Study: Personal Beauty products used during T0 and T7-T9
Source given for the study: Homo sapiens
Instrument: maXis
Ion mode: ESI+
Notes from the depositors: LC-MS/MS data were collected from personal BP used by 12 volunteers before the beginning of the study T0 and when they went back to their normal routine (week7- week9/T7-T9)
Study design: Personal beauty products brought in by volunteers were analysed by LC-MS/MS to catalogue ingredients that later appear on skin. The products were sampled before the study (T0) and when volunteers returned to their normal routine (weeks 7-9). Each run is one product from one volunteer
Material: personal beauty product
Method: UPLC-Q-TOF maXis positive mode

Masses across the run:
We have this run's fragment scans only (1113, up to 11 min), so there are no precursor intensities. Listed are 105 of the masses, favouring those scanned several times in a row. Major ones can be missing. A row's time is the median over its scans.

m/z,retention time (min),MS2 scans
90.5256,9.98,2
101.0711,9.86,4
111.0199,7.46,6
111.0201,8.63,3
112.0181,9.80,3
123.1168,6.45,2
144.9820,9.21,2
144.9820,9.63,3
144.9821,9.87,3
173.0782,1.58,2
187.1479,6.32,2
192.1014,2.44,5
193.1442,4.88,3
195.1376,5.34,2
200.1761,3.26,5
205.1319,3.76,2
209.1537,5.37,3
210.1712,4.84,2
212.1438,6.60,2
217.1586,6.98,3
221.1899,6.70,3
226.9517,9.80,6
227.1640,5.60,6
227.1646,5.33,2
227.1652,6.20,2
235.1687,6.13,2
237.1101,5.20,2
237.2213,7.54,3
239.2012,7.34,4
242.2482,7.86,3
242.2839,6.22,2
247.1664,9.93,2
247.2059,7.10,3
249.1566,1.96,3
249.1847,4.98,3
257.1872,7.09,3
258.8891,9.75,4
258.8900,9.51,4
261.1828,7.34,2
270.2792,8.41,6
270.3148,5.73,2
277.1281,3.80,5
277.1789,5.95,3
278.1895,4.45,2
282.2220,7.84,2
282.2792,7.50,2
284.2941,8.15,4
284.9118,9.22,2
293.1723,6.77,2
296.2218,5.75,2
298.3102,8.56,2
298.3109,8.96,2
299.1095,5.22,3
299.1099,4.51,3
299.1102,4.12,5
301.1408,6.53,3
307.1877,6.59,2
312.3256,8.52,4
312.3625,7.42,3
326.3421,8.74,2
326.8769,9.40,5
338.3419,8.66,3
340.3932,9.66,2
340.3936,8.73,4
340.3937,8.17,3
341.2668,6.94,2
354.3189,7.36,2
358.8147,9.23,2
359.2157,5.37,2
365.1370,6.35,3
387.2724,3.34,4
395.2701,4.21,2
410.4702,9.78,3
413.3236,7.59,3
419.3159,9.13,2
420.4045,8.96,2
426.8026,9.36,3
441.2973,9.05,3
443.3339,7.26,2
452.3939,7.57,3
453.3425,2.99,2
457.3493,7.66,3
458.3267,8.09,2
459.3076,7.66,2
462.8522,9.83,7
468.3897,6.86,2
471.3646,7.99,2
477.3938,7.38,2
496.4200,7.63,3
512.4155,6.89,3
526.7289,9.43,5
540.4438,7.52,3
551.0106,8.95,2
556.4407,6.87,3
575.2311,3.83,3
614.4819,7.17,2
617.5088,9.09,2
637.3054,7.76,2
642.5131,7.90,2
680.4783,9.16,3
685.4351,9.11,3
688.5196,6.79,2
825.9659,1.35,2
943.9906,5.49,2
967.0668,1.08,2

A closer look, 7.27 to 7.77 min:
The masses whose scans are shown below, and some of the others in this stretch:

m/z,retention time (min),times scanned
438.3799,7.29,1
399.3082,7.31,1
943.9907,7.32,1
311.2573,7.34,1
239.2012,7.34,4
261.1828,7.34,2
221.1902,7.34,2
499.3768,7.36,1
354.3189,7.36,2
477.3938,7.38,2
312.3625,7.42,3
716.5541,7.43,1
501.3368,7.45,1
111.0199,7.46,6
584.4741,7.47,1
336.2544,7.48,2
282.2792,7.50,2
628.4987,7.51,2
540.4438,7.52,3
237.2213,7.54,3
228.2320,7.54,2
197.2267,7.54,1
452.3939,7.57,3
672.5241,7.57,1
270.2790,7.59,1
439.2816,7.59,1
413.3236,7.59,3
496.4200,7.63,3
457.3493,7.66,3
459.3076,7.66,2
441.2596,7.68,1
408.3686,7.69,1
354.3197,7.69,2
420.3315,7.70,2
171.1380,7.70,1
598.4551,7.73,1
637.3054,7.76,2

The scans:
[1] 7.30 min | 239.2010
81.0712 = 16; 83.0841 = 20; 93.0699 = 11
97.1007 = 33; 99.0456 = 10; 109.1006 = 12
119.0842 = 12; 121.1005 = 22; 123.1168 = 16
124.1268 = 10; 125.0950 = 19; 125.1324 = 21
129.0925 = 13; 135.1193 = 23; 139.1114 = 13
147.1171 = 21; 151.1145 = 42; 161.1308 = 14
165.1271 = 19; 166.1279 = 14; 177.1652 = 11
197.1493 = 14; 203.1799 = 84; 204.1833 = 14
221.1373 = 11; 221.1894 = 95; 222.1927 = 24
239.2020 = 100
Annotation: The ion is C15H27O2+. (p = 0.99).
Peaks:
  239.2020: C15H27O2+ (precursor)
  221.1894: C15H25O+ (loss of H2O)
  203.1799: C15H23+ (loss of 2 H2O)
  177.1652: C13H21+ (loss of C2H6O2)
  165.1271: C11H17O+ (loss of C4H10O)
  139.1114: C9H15O+ (loss of C6H12O)
  125.1324: C9H17+ (loss of C6H10O2)
  125.0950: C8H13O+ (loss of C7H14O)
  123.1168: C9H15+ (loss of C6H12O2)
  121.1005: C9H13+ (loss of C6H14O2)
  119.0842: C9H11+
  109.1006: C8H13+ (loss of C7H14O2)
  97.1007: C7H13+ (loss of C8H14O2)
  93.0699: C7H9+ (loss of C8H18O2)
  83.0841: C6H11+ (loss of C9H16O2)
  81.0712: C6H9+ (loss of C9H18O2)
Candidates for C15H26O2 [M+H]+, with the chance of each:
  1beta,6alpha-dihydroxy-4(14)-eudesmene, C=C1CCC(O)C2(C)CCC(C(C)C)C(O)C12 0.23
  none of these 0.77

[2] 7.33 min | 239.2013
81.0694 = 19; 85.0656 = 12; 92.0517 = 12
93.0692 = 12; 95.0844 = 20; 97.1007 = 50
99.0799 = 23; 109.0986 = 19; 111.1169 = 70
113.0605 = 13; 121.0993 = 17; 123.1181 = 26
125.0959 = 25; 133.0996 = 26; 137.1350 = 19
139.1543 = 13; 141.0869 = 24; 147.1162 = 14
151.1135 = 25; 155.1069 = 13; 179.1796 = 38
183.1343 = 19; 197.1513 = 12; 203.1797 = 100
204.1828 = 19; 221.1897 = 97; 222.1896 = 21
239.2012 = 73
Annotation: The ion is C15H27O2+. (p = 0.98).
Peaks:
  239.2012: C15H27O2+ (precursor)
  221.1897: C15H25O+ (loss of H2O)
  203.1797: C15H23+ (loss of 2 H2O)
  179.1796: C13H23+ (loss of C2H4O2)
  155.1069: C9H15O2+ (loss of C6H12)
  125.0959: C8H13O+ (loss of C7H14O)
  123.1181: C9H15+ (loss of C6H12O2)
  113.0605: C6H9O2+ (loss of C9H18)
  111.1169: C8H15+ (loss of C7H12O2)
  99.0799: C6H11O+ (loss of C9H16O)
  97.1007: C7H13+ (loss of C8H14O2)
  95.0844: C7H11+ (loss of C8H16O2)
  93.0692: C7H9+ (loss of C8H18O2)
  85.0656: C5H9O+ (loss of C10H18O)
  81.0694: C6H9+ (loss of C9H18O2)

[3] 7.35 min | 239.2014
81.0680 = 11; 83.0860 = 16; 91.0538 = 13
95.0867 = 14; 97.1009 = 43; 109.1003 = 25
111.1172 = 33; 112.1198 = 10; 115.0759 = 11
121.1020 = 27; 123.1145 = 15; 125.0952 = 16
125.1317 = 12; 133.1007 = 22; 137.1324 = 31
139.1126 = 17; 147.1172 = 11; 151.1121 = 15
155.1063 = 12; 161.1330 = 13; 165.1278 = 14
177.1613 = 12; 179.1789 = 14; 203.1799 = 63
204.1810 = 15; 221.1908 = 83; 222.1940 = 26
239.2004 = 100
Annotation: The ion is C15H27O2+. (p = 0.99).
Peaks:
  239.2004: C15H27O2+ (precursor)
  221.1908: C15H25O+ (loss of H2O)
  203.1799: C15H23+ (loss of 2 H2O)
  179.1789: C13H23+ (loss of C2H4O2)
  165.1278: C11H17O+ (loss of C4H10O)
  161.1330: C12H17+
  155.1063: C9H15O2+ (loss of C6H12)
  151.1121: C10H15O+ (loss of C5H12O)
  139.1126: C9H15O+ (loss of C6H12O)
  137.1324: C10H17+ (loss of C5H10O2)
  125.1317: C9H17+ (loss of C6H10O2)
  125.0952: C8H13O+ (loss of C7H14O)
  121.1020: C9H13+ (loss of C6H14O2)
  115.0759: C6H11O2+ (loss of C9H16)
  111.1172: C8H15+ (loss of C7H12O2)
  109.1003: C8H13+ (loss of C7H14O2)
  97.1009: C7H13+ (loss of C8H14O2)
  95.0867: C7H11+ (loss of C8H16O2)
  91.0538: C7H7+
  83.0860: C6H11+ (loss of C9H16O2)

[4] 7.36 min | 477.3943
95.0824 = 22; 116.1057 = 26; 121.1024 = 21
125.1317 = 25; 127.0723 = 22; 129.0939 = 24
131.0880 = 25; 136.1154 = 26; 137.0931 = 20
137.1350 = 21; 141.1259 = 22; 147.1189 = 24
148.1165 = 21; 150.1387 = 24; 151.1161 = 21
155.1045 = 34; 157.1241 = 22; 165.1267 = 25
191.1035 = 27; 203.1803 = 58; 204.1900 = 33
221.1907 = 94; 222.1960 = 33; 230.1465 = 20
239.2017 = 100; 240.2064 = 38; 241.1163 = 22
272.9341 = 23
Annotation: The ion is C30H53O4+. Some main peaks are unassigned, so the spectrum may be mixed.

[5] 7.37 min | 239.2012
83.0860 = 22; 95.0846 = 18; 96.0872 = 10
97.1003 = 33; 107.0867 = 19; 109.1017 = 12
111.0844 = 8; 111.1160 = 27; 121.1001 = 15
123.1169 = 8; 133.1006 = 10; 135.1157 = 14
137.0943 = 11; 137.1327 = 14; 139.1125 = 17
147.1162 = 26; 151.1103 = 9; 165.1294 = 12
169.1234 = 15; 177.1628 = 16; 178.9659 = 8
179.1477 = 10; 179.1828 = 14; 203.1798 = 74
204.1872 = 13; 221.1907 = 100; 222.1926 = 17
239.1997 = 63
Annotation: Likely formula C15H26O2 ([M+H]+, ion C15H27O2+). (p = 0.90).
Peaks:
  239.1997: C15H27O2+ (precursor)
  221.1907: C15H25O+ (loss of H2O)
  203.1798: C15H23+ (loss of 2 H2O)
  177.1628: C13H21+ (loss of C2H6O2)
  169.1234: C10H17O2+ (loss of C5H10)
  151.1103: C10H15O+ (loss of C5H12O)
  139.1125: C9H15O+ (loss of C6H12O)
  137.1327: C10H17+ (loss of C5H10O2)
  135.1157: C10H15+ (loss of C5H12O2)
  123.1169: C9H15+ (loss of C6H12O2)
  121.1001: C9H13+ (loss of C6H14O2)
  111.1160: C8H15+ (loss of C7H12O2)
  109.1017: C8H13+ (loss of C7H14O2)
  107.0867: C8H11+ (loss of C7H16O2)
  97.1003: C7H13+ (loss of C8H14O2)
  95.0846: C7H11+ (loss of C8H16O2)
  83.0860: C6H11+ (loss of C9H16O2)

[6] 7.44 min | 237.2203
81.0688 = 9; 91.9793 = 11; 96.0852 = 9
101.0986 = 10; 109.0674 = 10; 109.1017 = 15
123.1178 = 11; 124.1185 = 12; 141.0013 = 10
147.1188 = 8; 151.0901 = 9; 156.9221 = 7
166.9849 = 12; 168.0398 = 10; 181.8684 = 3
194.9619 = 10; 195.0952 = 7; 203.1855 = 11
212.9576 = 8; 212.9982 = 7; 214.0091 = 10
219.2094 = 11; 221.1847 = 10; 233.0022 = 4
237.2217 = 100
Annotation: The ion is C16H29O+. This scan alone may not settle the call.

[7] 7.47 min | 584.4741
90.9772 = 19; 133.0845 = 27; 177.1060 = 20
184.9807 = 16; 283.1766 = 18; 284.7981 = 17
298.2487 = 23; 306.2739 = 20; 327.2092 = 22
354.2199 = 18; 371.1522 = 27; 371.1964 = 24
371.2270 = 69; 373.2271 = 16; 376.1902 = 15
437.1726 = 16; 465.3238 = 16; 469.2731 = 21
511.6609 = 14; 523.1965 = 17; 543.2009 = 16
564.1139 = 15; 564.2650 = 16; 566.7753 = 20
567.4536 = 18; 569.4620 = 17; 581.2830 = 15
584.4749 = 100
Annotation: Tentative composition C30H66NO9+. Some main peaks are unassigned, so the spectrum may be mixed.

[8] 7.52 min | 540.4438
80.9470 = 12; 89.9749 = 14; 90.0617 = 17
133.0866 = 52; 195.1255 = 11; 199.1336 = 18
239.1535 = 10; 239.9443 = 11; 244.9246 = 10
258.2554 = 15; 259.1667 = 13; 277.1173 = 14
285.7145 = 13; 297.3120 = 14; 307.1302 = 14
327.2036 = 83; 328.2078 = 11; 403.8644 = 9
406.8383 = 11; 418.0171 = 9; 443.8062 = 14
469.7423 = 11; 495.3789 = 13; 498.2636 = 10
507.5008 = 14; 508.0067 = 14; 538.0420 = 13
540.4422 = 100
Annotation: Tentative composition C28H62NO8+. This scan alone may not settle the call.

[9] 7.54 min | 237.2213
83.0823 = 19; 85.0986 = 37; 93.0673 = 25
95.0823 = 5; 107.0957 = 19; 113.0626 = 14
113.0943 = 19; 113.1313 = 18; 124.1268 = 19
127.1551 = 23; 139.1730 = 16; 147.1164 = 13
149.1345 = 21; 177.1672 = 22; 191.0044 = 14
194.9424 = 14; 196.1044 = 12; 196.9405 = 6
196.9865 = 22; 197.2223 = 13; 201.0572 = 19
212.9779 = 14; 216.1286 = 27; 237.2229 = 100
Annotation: The ion is C16H29O+. This scan alone may not settle the call. Some main peaks are unassigned, so the spectrum may be mixed.

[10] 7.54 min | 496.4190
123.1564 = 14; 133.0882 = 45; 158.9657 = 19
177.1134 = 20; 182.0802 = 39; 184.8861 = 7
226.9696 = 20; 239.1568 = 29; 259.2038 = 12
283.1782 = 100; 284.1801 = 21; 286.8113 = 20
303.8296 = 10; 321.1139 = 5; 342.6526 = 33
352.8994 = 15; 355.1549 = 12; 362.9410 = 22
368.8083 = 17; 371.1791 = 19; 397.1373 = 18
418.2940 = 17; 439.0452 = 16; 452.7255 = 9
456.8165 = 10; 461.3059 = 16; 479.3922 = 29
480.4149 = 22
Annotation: Tentative composition C26H58NO7+. This scan alone may not settle the call. Some main peaks are unassigned, so the spectrum may be mixed.

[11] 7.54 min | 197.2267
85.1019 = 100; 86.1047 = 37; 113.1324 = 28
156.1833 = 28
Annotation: The ion is C14H29+. (p = 0.98).
Peaks:
  113.1324: C8H17+ (loss of C6H12)
  85.1019: C6H13+ (loss of C8H16)

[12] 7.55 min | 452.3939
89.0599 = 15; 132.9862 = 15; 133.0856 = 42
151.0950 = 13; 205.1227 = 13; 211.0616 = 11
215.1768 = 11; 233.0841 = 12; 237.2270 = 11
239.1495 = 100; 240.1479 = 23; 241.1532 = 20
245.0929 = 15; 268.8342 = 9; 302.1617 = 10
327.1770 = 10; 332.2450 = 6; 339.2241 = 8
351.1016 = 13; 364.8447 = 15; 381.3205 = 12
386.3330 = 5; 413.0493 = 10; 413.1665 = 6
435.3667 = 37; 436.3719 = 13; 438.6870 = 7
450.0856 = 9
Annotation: Likely formula C24H50O6 ([M+NH4]+, ion C24H54NO6+). (p = 0.90). Class: Organooxygen compounds. This scan alone may not settle the call.
Peaks:
  435.3667: C24H51O6+ (loss of NH3)
  239.1495: C10H23O6+
  151.0950: C6H15O4+
Candidates for C24H50O6 [M+NH4]+, with the chance of each:
  CCCCCCCCCCCCCCOCCOCCOCCOCCOCCO 0.42
  none of these 0.58

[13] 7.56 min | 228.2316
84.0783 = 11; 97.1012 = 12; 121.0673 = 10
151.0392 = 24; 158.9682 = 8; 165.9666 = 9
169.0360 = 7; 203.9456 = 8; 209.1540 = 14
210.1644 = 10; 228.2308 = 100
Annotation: Tentative composition C14H30NO+. This scan alone may not settle the call.

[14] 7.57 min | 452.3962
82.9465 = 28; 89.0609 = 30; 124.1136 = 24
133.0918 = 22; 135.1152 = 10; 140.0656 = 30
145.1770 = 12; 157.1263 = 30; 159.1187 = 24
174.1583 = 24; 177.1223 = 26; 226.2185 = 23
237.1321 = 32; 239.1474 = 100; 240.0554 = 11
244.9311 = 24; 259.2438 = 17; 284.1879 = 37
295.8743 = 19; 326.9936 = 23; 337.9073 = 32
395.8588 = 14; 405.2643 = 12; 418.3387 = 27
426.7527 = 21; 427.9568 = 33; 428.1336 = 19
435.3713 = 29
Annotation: Tentative composition C24H54NO6+. This scan alone may not settle the call. Some main peaks are unassigned, so the spectrum may be mixed.

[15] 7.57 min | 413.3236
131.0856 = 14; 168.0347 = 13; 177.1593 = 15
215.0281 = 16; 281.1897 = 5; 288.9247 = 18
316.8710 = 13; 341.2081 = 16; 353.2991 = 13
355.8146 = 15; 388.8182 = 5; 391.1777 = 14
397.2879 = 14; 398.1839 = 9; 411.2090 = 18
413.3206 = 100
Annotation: Tentative composition C22H46NaO5+. Another ion of the same compound would help confirm this. Some main peaks are unassigned, so the spectrum may be mixed.

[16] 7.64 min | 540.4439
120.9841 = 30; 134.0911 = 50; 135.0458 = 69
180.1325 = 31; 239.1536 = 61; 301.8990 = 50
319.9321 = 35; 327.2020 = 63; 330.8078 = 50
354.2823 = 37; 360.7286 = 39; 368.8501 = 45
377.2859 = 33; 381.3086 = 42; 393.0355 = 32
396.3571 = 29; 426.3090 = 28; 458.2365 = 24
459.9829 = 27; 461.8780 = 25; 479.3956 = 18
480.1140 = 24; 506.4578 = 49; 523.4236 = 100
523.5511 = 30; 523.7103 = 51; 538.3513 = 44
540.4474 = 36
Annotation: Tentative composition C28H62NO8+. This scan alone may not settle the call. Some main peaks are unassigned, so the spectrum may be mixed.

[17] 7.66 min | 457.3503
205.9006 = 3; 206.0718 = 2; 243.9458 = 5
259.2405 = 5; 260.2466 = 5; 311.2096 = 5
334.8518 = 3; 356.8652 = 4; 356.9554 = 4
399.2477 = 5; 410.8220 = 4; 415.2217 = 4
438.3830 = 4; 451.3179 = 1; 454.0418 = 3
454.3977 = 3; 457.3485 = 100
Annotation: The ion is C24H50NaO6+. Another ion of the same compound would help confirm this.

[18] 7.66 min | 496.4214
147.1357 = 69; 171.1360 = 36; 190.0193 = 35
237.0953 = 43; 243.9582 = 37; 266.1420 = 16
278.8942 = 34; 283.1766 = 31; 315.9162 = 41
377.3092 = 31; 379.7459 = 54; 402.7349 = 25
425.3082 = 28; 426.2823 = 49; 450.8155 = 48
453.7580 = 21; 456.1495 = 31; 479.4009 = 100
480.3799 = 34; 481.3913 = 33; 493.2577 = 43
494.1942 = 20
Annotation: The ion is C26H58NO7+. This scan alone may not settle the call. Some main peaks are unassigned, so the spectrum may be mixed.

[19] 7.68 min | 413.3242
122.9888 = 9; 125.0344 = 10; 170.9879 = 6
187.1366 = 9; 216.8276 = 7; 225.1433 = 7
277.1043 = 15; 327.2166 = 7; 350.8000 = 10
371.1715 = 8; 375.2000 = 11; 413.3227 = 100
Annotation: The ion is C22H46NaO5+. Another ion of the same compound would help confirm this.

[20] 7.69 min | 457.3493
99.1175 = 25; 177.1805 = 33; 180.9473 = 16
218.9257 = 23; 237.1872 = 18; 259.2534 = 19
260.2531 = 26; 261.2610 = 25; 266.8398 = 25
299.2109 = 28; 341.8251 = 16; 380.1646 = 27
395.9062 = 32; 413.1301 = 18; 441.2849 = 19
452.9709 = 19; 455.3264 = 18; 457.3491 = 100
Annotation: The ion is C24H50NaO6+. Another ion of the same compound would help confirm this. Some main peaks are unassigned, so the spectrum may be mixed.

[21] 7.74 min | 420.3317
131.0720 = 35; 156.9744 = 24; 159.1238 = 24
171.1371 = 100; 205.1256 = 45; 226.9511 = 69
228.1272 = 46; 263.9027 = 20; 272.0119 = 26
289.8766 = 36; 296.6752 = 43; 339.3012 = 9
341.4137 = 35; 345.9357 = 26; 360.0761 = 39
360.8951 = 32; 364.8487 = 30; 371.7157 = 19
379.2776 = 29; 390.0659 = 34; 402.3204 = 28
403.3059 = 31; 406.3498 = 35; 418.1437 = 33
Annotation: Tentative composition C22H46NO6+. This scan alone may not settle the call. Some main peaks are unassigned, so the spectrum may be mixed.

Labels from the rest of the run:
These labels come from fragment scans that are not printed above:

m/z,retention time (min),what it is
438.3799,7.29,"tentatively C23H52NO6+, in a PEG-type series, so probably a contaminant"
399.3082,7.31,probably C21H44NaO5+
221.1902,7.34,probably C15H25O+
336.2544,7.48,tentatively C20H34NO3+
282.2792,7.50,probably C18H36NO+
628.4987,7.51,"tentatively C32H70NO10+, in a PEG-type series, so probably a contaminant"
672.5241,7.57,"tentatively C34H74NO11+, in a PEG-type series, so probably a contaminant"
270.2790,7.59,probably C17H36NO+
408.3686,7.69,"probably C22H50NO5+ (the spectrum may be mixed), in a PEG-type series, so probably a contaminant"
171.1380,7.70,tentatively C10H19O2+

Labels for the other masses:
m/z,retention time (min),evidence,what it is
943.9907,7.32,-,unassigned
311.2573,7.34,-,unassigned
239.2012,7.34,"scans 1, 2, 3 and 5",probably C15H26O2 [M+H]+
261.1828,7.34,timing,probably [M+Na]+ of the molecule that gives 239.2012 (C15H26O2)
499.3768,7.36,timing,probably [2M+Na]+ of the molecule that gives 239.2012 (C15H26O2)
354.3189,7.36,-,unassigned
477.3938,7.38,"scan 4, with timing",probably [2M+H]+ of the molecule that gives 239.2012 (C15H26O2)
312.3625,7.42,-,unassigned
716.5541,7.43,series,"probably a PEG-type polymer or detergent, one of a series with steps of C2H4O"
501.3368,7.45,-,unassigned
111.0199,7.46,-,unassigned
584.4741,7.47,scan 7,"tentatively C30H66NO9+ (the spectrum may be mixed), in a PEG-type series, so probably a contaminant"
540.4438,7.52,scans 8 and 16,"tentatively C28H62NO8+, in a PEG-type series, so probably a contaminant"
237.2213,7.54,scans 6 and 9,probably C16H29O+
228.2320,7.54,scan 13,tentatively C14H30NO+
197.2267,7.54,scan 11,C14H29+
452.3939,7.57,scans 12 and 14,"probably C24H50O6 [M+NH4]+, in a PEG-type series, so probably a contaminant"
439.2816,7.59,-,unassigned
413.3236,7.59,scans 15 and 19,tentatively C22H46NaO5+ (the spectrum may be mixed)
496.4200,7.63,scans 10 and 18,"tentatively C26H58NO7+ (the spectrum may be mixed), in a PEG-type series, so probably a contaminant"
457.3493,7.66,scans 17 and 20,probably C24H50NaO6+
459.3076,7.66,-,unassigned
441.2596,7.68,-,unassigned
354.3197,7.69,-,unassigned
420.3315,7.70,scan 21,tentatively C22H46NO6+ (the spectrum may be mixed)
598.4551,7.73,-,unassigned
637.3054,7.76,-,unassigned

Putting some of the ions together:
- At 7.34 min, 4 masses probably come from one molecule, C15H26O2: 239.2012 [M+H]+, 261.1828 [M+Na]+, 477.3938 [2M+H]+ and 499.3768 [2M+Na]+.